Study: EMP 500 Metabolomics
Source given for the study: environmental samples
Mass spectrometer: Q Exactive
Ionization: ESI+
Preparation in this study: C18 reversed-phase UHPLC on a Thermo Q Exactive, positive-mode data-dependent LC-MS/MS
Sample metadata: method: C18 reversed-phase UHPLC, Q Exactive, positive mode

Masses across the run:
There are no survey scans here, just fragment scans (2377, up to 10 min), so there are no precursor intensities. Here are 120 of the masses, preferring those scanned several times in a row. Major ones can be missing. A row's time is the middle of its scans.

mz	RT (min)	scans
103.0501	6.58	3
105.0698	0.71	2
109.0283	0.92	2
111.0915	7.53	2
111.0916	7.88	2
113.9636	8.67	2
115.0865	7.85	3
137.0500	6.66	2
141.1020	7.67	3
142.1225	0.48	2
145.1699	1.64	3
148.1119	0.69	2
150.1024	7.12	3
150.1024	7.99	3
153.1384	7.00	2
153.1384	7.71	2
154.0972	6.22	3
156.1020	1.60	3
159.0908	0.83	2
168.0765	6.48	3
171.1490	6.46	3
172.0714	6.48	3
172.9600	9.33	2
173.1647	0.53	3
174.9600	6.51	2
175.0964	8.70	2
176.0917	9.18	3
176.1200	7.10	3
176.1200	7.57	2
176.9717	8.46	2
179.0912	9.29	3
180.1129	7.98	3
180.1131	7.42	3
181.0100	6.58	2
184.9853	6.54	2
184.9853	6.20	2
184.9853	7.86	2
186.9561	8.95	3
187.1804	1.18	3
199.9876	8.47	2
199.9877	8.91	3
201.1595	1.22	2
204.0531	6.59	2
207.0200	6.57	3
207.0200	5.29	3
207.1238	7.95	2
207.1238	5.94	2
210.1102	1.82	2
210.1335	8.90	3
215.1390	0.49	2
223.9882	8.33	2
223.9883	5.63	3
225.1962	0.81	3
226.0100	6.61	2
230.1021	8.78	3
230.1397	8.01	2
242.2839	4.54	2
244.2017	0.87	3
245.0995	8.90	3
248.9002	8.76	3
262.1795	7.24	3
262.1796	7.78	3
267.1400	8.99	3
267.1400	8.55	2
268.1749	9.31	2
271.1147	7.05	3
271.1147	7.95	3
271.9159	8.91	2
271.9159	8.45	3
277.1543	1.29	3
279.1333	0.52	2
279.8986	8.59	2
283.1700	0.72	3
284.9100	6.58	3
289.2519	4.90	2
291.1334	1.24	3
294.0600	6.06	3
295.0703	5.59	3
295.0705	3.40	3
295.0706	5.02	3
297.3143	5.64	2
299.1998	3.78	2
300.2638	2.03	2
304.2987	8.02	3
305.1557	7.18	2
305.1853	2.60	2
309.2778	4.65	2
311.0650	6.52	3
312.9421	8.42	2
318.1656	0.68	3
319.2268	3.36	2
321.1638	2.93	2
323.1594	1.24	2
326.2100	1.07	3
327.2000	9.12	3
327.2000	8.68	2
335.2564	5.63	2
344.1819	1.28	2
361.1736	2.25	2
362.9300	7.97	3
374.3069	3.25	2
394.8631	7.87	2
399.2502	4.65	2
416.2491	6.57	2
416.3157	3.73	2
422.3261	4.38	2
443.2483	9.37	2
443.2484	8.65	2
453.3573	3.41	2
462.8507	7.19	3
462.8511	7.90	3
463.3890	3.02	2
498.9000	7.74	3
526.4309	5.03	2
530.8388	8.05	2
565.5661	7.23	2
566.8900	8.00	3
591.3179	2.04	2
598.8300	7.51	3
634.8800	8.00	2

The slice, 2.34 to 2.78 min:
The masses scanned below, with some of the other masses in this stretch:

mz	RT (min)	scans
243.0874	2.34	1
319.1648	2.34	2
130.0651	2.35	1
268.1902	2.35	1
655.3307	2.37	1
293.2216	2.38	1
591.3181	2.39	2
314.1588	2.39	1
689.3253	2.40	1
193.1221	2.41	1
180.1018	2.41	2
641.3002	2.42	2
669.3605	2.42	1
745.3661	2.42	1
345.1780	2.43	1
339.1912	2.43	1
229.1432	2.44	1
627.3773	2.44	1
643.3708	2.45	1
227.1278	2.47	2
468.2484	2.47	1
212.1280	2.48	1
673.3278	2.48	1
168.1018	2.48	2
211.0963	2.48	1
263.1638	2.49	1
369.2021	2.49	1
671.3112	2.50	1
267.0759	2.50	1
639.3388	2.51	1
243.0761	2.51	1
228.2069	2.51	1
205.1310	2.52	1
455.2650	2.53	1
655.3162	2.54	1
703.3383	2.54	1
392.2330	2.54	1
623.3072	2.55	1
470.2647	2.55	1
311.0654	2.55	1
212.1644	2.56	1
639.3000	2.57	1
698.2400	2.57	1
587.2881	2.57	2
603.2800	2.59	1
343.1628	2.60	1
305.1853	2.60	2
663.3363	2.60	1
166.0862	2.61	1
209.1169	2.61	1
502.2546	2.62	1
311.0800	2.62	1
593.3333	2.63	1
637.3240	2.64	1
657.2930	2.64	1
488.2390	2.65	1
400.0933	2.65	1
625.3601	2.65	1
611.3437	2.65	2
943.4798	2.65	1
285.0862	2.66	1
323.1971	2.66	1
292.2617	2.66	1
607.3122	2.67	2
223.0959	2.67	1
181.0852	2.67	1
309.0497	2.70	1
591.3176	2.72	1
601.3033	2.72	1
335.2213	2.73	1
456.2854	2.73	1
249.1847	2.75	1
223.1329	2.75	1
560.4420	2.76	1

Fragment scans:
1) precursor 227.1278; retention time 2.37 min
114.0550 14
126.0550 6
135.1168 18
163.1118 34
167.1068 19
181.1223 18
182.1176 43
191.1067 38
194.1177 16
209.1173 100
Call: Likely formula C12H18O4 ([M+H]+, ion C12H19O4+). (p = 0.93).
Annotated peaks: 135.1168: C10H15+ (loss of C2H4O4); 163.1118: C11H15O+ (loss of CH2O2 + H2O); 167.1068: C10H15O2+ (loss of C2H4O2); 181.1223: C11H17O2+ (loss of CH2O2); 191.1067: C12H15O2+ (loss of 2 H2O); 209.1173: C12H17O3+ (loss of H2O)
Chance of each structure for C12H18O4 [M+H]+: CC1(CC(=O)O)CCC2C1C(=O)OC2(C)C 7%; 2-butylidene-3-ethylidenehexanedioic acid, CC=C(CCC(=O)O)C(=CCCC)C(=O)O 6%; other 87%

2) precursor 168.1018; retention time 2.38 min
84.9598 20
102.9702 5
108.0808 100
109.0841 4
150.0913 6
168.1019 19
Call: Likely formula C9H13NO2 ([M+H]+, ion C9H14NO2+). (p = 0.99).
Annotated peaks: 108.0808: C7H10N+ (loss of C2H4O2); 150.0913: C9H12NO+ (loss of H2O); 168.1019: C9H14NO2+ (precursor)

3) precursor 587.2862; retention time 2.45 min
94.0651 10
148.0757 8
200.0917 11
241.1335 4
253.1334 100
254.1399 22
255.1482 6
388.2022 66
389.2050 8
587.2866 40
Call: Likely formula C33H38N4O6 ([M+H]+, ion C33H39N4O6+). (p = 0.84).
Annotated peaks: 94.0651: C6H8N+; 148.0757: C9H10NO+; 200.0917: C9H14NO4+; 241.1335: C15H17N2O+; 253.1334: C16H17N2O+; 254.1399: C13H20NO4+; 255.1482: C16H19N2O+; 388.2022: C24H26N3O2+; 587.2866: C33H39N4O6+ (precursor)

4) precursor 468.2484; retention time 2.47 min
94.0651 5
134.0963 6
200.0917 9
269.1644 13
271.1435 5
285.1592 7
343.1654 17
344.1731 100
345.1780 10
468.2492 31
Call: Ion formula probably C26H34N3O5+. (p = 0.53).
Annotated peaks: 94.0651: C6H8N+; 134.0963: C9H12N+; 200.0917: C9H14NO4+; 269.1644: C17H21N2O+; 271.1435: C16H19N2O2+; 285.1592: C17H21N2O2+; 343.1654: C19H23N2O4+; 344.1731: C19H24N2O4+•; 468.2492: C26H34N3O5+ (precursor)

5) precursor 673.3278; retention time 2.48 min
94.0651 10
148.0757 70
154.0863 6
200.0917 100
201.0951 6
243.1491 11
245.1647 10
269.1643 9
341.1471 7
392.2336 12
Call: Fragments with one fitting formula: 154.0863 C8H12NO2+, 94.0651 C6H8N+.

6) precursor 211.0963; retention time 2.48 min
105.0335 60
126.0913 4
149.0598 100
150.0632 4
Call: Tentatively 2-(2-Hydroxyethoxy)ethyl benzoate, O=C(OCCOCCO)c1ccccc1 (C11H14O4, [M+H]+). (p = 0.68). Class: Benzene and substituted derivatives.
Annotated peaks: 105.0335: C7H5O+; 149.0598: C9H9O2+ (loss of C2H6O2)
Chance of each structure for C11H14O4 [M+H]+: 2-(2-Hydroxyethoxy)ethyl benzoate, O=C(OCCOCCO)c1ccccc1 68%; other 32%

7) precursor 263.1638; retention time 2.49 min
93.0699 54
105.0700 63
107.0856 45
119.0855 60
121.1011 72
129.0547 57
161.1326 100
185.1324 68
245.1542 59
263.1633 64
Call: Composition C16H23O3+; not identified further. (p = 1.00).
Annotated peaks: 93.0699: C7H9+; 105.0700: C8H9+; 107.0856: C8H11+; 119.0855: C9H11+; 121.1011: C9H13+; 129.0547: C6H9O3+; 161.1326: C12H17+; 185.1324: C14H17+ (loss of C2H6O3); 245.1542: C16H21O2+ (loss of H2O); 263.1633: C16H23O3+ (precursor)

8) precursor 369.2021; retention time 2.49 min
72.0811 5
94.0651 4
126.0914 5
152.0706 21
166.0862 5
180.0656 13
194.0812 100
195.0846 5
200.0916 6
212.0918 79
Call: Candidate ion formulas, none certain: C18H29N2O6+ 0.61. Top candidate: [M+H]+ of C18H28N2O6. If C18H29N2O6+: assigned product ions: 212.0918 C10H14NO4+, 200.0916 C9H14NO4+, 194.0812 C10H12NO3+, 180.0656 C9H10NO3+, 166.0862 C9H12NO2+, 152.0706 C8H10NO2+, 126.0914 C7H12NO+, 94.0651 C6H8N+, 72.0811 C4H10N+.

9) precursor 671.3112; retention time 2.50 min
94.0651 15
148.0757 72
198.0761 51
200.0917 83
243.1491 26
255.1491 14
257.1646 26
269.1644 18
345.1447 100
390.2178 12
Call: Fragments with one fitting formula: 94.0651 C6H8N+. Candidate ion formulas, none certain: C42H43N2O6+ 0.08.

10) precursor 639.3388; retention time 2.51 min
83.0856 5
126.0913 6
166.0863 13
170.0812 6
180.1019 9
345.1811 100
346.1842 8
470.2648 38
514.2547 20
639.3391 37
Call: Likely formula C34H46N4O8 ([M+H]+, ion C34H47N4O8+). (p = 0.89). Class: Tetrapyrroles and derivatives.
Annotated peaks: 83.0856: C6H11+; 126.0913: C7H12NO+; 166.0863: C9H12NO2+; 170.0812: C8H12NO3+; 180.1019: C10H14NO2+; 345.1811: C19H25N2O4+; 470.2648: C26H36N3O5+; 514.2547: C27H36N3O7+; 639.3391: C34H47N4O8+ (precursor)

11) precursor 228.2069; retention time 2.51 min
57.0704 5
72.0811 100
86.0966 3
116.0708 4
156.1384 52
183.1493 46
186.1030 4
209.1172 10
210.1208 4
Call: Composition C12H26N3O+; not identified further. (p = 0.92).
Annotated peaks: 57.0704: C4H9+; 72.0811: C4H10N+; 156.1384: C9H18NO+ (loss of C3H8N2); 183.1493: C10H19N2O+ (loss of C2H7N)

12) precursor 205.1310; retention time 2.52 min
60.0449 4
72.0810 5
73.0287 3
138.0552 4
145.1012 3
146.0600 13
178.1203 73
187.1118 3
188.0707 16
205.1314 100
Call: Ion formula probably C10H18N2NaO+. (p = 0.73).
Annotated peaks: 60.0449: C2H6NO+; 72.0810: C4H10N+; 178.1203: C9H17NNaO+ (loss of HCN); 205.1314: C10H18N2NaO+ (precursor)

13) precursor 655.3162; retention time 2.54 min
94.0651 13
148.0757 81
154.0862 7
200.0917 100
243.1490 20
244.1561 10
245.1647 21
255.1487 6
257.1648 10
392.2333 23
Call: Fragments with one fitting formula: 154.0862 C8H12NO2+, 94.0651 C6H8N+.

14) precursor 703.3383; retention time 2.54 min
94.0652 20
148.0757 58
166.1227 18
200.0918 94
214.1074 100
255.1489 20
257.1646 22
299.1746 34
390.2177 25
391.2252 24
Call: Fragments with one fitting formula: 166.1227 C10H16NO+, 94.0652 C6H8N+.

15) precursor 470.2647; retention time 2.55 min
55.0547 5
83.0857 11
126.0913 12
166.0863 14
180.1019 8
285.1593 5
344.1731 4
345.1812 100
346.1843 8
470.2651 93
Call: Ion formula probably C26H36N3O5+. May be an in-source fragment. (p = 0.83).
Annotated peaks: 55.0547: C4H7+; 83.0857: C6H11+; 126.0913: C7H12NO+; 166.0863: C9H12NO2+; 180.1019: C10H14NO2+; 285.1593: C17H21N2O2+; 345.1812: C19H25N2O4+; 470.2651: C26H36N3O5+ (precursor)

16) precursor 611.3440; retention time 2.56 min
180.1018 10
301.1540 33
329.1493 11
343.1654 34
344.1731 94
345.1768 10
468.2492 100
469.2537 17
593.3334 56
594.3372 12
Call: Likely formula C33H46N4O7 ([M+H]+, ion C33H47N4O7+). (p = 0.97). Class: Tetrapyrroles and derivatives.
Annotated peaks: 180.1018: C10H14NO2+; 301.1540: C17H21N2O3+; 329.1493: C18H21N2O4+; 343.1654: C19H23N2O4+; 344.1731: C19H24N2O4+•; 468.2492: C26H34N3O5+; 593.3334: C33H45N4O6+ (loss of H2O)

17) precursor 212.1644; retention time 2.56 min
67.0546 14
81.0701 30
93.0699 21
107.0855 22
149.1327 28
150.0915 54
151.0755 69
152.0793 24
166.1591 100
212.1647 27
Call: Composition C12H22NO2+; not identified further. (p = 0.99).
Annotated peaks: 67.0546: C5H7+; 81.0701: C6H9+; 93.0699: C7H9+; 107.0855: C8H11+; 149.1327: C11H17+ (loss of CH5NO2); 150.0915: C9H12NO+; 166.1591: C11H20N+ (loss of CH2O2); 212.1647: C12H22NO2+ (precursor)

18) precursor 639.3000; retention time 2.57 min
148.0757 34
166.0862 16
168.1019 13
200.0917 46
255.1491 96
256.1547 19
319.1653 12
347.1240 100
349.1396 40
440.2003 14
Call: Not annotated.

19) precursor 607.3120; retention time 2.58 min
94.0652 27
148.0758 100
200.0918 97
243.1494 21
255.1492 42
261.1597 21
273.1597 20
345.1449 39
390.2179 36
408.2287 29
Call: Tentatively C=CC1=C(C)C(Cc2[nH]c(Cc3[nH]c(C=C4NC(=O)C(C)C4CC)c(C)c3CC(O)C(=O)O)c(CCC(=O)O)c2C)NC1=O or a related isomer (C33H42N4O7, [M+H]+). (p = 0.52). Class: Tetrapyrroles and derivatives.
Annotated peaks: 94.0652: C6H8N+; 148.0758: C9H10NO+; 200.0918: C9H14NO4+; 243.1494: C15H19N2O+; 255.1492: C16H19N2O+; 261.1597: C15H21N2O2+; 273.1597: C16H21N2O2+; 345.1449: C18H21N2O5+; 390.2179: C24H28N3O2+; 408.2287: C24H30N3O3+

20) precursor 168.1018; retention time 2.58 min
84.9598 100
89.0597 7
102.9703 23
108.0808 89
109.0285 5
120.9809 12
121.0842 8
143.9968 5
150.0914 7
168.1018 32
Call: Ion formula probably C9H14NO2+. Much of the strong signal is not assigned to this ion.

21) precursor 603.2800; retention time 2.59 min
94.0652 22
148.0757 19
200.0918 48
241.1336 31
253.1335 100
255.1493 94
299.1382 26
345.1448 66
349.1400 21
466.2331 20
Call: Fragments with one fitting formula: 94.0652 C6H8N+. Candidate ion formulas, none certain: C33H39N4O7+ 0.15.

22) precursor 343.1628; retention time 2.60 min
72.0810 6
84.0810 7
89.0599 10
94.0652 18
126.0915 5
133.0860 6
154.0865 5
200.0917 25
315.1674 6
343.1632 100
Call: Likely formula C17H24N2O4 ([M+Na]+, ion C17H24N2NaO4+). Another ion of the same compound would help confirm this. (p = 0.76).
Annotated peaks: 72.0810: C4H10N+; 84.0810: C5H10N+; 94.0652: C6H8N+; 126.0915: C7H12NO+; 154.0865: C8H12NO2+; 200.0917: C9H14NO4+; 315.1674: C16H24N2NaO3+ (loss of CO); 343.1632: C17H24N2NaO4+ (precursor)

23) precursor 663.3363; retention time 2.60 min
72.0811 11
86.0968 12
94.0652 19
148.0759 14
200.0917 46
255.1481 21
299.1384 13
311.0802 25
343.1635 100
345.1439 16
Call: Comes out with scan 22, and together they fit one molecule, C17H24N2O4, as [M+Na]+ there and [2M+Na]+ here. Going by this scan only: Fragments with one fitting formula: 94.0652 C6H8N+, 86.0968 C5H12N+, 72.0811 C4H10N+.

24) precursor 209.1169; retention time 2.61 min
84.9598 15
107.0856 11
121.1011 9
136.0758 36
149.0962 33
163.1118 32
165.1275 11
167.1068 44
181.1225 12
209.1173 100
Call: Composition C12H17O3+; not identified further. (p = 0.99).
Annotated peaks: 107.0856: C8H11+; 121.1011: C9H13+ (loss of C3H4O3); 149.0962: C10H13O+ (loss of C2H4O2); 163.1118: C11H15O+ (loss of CH2O2); 165.1275: C11H17O+ (loss of CO2); 167.1068: C10H15O2+ (loss of C2H2O); 181.1225: C11H17O2+ (loss of CO); 209.1173: C12H17O3+ (precursor)

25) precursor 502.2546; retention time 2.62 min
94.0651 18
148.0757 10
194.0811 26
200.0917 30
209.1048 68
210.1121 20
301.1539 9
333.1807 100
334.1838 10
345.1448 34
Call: Fragments with one fitting formula: 94.0651 C6H8N+. Candidate ion formulas, none certain: C26H36N3O7+ 0.24.

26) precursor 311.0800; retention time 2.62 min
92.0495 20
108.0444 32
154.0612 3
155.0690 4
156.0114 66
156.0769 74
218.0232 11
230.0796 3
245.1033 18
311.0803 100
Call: C12H14N4O4S, seen as [M+H]+. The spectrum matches Sulfadimethoxine, COc1cc(NS(=O)(=O)c2ccc(N)cc2)nc(OC)n1 (MSI level 2). The isomer Sulfadoxine (COc1ncnc(NS(=O)(=O)c2ccc(N)cc2)c1OC) fits about as well.
Annotated peaks: 92.0495: C6H6N+; 108.0444: C6H6NO+; 154.0612: C6H8N3O2+; 156.0114: C6H6NO2S+; 156.0769: C6H10N3O2+; 218.0232: C6H8N3O4S+ (loss of C6H7N); 245.1033: C12H13N4O2+ (loss of H2O2S); 311.0803: C12H15N4O4S+ (precursor)

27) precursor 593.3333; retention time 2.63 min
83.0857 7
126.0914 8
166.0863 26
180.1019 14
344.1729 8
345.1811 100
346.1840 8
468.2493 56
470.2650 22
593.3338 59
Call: Elutes with scan 16, and the two masses fit one molecule, C33H46N4O7, as [M+H]+ there and [M+H-H2O]+ here. Going by this scan only: Tentatively Urobilinogen, CCC1=C(C)C(Cc2[nH]c(Cc3[nH]c(CC4NC(=O)C(C)=C4CC)c(C)c3CCC(=O)O)c(CCC(=O)O)c2C)NC1=O (C33H44N4O6, [M+H]+). (p = 0.54).
Annotated peaks: 83.0857: C6H11+; 126.0914: C7H12NO+; 166.0863: C9H12NO2+; 180.1019: C10H14NO2+; 345.1811: C19H25N2O4+; 468.2493: C26H34N3O5+; 470.2650: C26H36N3O5+; 593.3338: C33H45N4O6+ (precursor)
Chance of each structure for C33H44N4O6 [M+H]+: Urobilinogen, CCC1=C(C)C(Cc2[nH]c(Cc3[nH]c(CC4NC(=O)C(C)=C4CC)c(C)c3CCC(=O)O)c(CCC(=O)O)c2C)NC1=O 54%; other 46%

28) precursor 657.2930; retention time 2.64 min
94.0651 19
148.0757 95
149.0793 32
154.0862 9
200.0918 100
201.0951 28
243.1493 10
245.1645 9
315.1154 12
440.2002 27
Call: Fragments with one fitting formula: 154.0862 C8H12NO2+, 94.0651 C6H8N+.

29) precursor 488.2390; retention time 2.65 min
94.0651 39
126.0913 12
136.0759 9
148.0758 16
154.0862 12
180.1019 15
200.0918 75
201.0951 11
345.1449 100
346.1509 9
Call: Fragments with one fitting formula: 154.0862 C8H12NO2+, 136.0759 C8H10NO+, 126.0913 C7H12NO+, 94.0651 C6H8N+. Candidate ion formulas, none certain: C25H34N3O7+ 0.48.

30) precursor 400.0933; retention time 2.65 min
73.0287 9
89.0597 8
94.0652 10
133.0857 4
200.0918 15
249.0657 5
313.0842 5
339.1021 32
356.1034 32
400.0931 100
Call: Mass differences fit CO2 to 356.1034. Fragments with one fitting formula: 94.0652 C6H8N+, 89.0597 C4H9O2+, 73.0287 C3H5O2+. Commonly read as 89.0597 (polyethylene glycol unit), though other structures fit.

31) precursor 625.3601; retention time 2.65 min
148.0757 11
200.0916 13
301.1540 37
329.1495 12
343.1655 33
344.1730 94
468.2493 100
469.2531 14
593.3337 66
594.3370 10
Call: Likely formula C34H48N4O7 ([M+H]+, ion C34H49N4O7+). This scan alone may not settle the call. (p = 0.90).
Annotated peaks: 148.0757: C9H10NO+; 200.0916: C9H14NO4+; 301.1540: C17H21N2O3+; 329.1495: C18H21N2O4+; 343.1655: C19H23N2O4+; 344.1730: C19H24N2O4+•; 468.2493: C26H34N3O5+; 593.3337: C33H45N4O6+ (loss of CH4O)

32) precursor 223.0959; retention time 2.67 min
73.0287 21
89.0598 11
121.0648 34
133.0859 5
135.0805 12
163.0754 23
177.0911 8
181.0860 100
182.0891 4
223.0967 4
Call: Likely formula C12H14O4 ([M+H]+, ion C12H15O4+). (p = 0.96).
Annotated peaks: 73.0287: C3H5O2+; 89.0598: C4H9O2+; 121.0648: C8H9O+; 135.0805: C9H11O+ (loss of C3H4O3); 163.0754: C10H11O2+ (loss of C2H4O2); 177.0911: C11H13O2+ (loss of CH2O2); 181.0860: C10H13O3+ (loss of C2H2O); 223.0967: C12H15O4+ (precursor)

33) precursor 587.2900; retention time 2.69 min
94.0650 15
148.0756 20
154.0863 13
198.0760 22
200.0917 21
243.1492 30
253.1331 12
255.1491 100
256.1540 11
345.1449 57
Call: Likely formula C33H38N4O6 ([M+H]+, ion C33H39N4O6+). (p = 0.93).
Annotated peaks: 94.0650: C6H8N+; 148.0756: C9H10NO+; 154.0863: C8H12NO2+; 198.0760: C9H12NO4+; 200.0917: C9H14NO4+; 243.1492: C15H19N2O+; 253.1331: C16H17N2O+; 255.1491: C16H19N2O+; 345.1449: C18H21N2O5+

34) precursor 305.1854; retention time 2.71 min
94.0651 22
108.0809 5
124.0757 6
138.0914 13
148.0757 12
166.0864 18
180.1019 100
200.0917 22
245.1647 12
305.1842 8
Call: Ion formula probably C17H25N2O3+. (p = 0.71).
Annotated peaks: 94.0651: C6H8N+; 108.0809: C7H10N+; 124.0757: C7H10NO+; 138.0914: C8H12NO+; 148.0757: C9H10NO+; 166.0864: C9H12NO2+; 180.1019: C10H14NO2+; 245.1647: C15H21N2O+ (loss of C2H4O2); 305.1842: C17H25N2O3+ (precursor)

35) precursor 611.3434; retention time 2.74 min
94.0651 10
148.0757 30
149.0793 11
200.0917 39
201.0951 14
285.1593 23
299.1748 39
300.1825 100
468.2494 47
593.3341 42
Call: Likely formula C33H46N4O7 ([M+H]+, ion C33H47N4O7+). This scan alone may not settle the call. (p = 0.83).
Annotated peaks: 94.0651: C6H8N+; 148.0757: C9H10NO+; 200.0917: C9H14NO4+; 285.1593: C17H21N2O2+; 299.1748: C18H23N2O2+; 300.1825: C18H24N2O2+•; 468.2494: C26H34N3O5+; 593.3341: C33H45N4O6+ (loss of H2O)

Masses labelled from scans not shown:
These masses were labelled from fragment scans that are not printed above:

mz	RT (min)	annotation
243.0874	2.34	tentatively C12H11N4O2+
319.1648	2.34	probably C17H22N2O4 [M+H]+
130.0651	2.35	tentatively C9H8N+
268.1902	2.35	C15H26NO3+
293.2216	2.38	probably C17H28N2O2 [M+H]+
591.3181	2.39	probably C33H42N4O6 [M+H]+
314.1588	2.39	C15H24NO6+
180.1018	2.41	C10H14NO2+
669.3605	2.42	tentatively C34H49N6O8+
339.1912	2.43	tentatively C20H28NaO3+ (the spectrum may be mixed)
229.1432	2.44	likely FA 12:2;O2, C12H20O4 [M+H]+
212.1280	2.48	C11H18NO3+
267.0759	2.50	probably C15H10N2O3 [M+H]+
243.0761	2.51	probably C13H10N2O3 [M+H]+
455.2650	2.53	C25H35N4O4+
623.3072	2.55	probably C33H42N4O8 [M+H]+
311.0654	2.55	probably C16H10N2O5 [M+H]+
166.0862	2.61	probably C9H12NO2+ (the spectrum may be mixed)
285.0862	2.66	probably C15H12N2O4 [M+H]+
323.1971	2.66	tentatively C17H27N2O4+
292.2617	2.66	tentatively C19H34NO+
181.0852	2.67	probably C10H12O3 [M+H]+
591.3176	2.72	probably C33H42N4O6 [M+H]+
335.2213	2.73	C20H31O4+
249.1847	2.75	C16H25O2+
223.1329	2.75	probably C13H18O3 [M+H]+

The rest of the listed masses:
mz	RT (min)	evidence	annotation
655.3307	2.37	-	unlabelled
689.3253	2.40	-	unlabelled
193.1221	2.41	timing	probably [M+H-2H2O]+ of the molecule that gives 229.1432 (likely FA 12:2;O2)
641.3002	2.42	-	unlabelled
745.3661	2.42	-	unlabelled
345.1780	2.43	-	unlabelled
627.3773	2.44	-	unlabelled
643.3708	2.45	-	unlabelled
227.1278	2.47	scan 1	probably C12H18O4 [M+H]+
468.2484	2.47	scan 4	tentatively C26H34N3O5+
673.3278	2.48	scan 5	unlabelled
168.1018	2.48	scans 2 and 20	probably C9H13NO2 [M+H]+
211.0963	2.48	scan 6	tentatively 2-(2-Hydroxyethoxy)ethyl benzoate, C11H14O4 [M+H]+, usually a lab contaminant
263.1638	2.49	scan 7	C16H23O3+
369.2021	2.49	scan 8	unlabelled
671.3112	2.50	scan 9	unlabelled
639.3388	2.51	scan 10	probably C34H46N4O8 [M+H]+
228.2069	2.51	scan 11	C12H26N3O+
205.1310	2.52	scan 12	tentatively C10H18N2NaO+
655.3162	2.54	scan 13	unlabelled
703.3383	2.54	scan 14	unlabelled
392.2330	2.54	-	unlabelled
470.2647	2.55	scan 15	tentatively C26H36N3O5+
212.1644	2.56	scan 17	C12H22NO2+
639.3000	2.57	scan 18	unlabelled
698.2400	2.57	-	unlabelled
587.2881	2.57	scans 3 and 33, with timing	probably [M+H-2H2O]+ of the molecule that gives 623.3072 (C33H42N4O8)
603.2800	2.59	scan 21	unlabelled
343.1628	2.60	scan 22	probably C17H24N2O4 [M+Na]+
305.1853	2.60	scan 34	tentatively C17H25N2O3+
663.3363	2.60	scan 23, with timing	probably [2M+Na]+ of the molecule that gives 343.1628 (C17H24N2O4)
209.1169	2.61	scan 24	C12H17O3+
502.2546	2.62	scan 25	unlabelled
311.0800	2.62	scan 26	putatively Sulfadimethoxine or an isomer, C12H14N4O4S [M+H]+, often an added standard
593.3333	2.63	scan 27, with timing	tentatively Urobilinogen, C33H44N4O6 [M+H]+, though it may just be [M+H-H2O]+ of the molecule that gives 611.3437 (C33H46N4O7)
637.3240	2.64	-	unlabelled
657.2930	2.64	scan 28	unlabelled
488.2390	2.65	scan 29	unlabelled
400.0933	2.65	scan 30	unlabelled
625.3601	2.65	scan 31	probably C34H48N4O7 [M+H]+
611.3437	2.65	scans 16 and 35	probably C33H46N4O7 [M+H]+
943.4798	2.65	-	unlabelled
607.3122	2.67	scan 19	tentatively C=CC1=C(C)C(Cc2[nH]c(Cc3[nH]c(C=C4NC(=O)C(C)C4CC)c(C)c3CC(O)C(=O)O)c(CCC(=O)O)c2C)NC1=O or an isomer, C33H42N4O7 [M+H]+
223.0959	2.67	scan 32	probably C12H14O4 [M+H]+
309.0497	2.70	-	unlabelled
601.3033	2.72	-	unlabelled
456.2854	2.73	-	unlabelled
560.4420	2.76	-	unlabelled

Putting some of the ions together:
- At 2.44 min, 2 masses probably come from one molecule, likely FA 12:2;O2 (C12H20O4): 229.1432 [M+H]+ and 193.1221 [M+H-2H2O]+.
- At 2.55 min, 2 masses probably come from one molecule, C33H42N4O8: 623.3072 [M+H]+ and 587.2881 [M+H-2H2O]+.
- At 2.60 min, 2 masses probably come from one molecule, C17H24N2O4: 343.1628 [M+Na]+ and 663.3363 [2M+Na]+.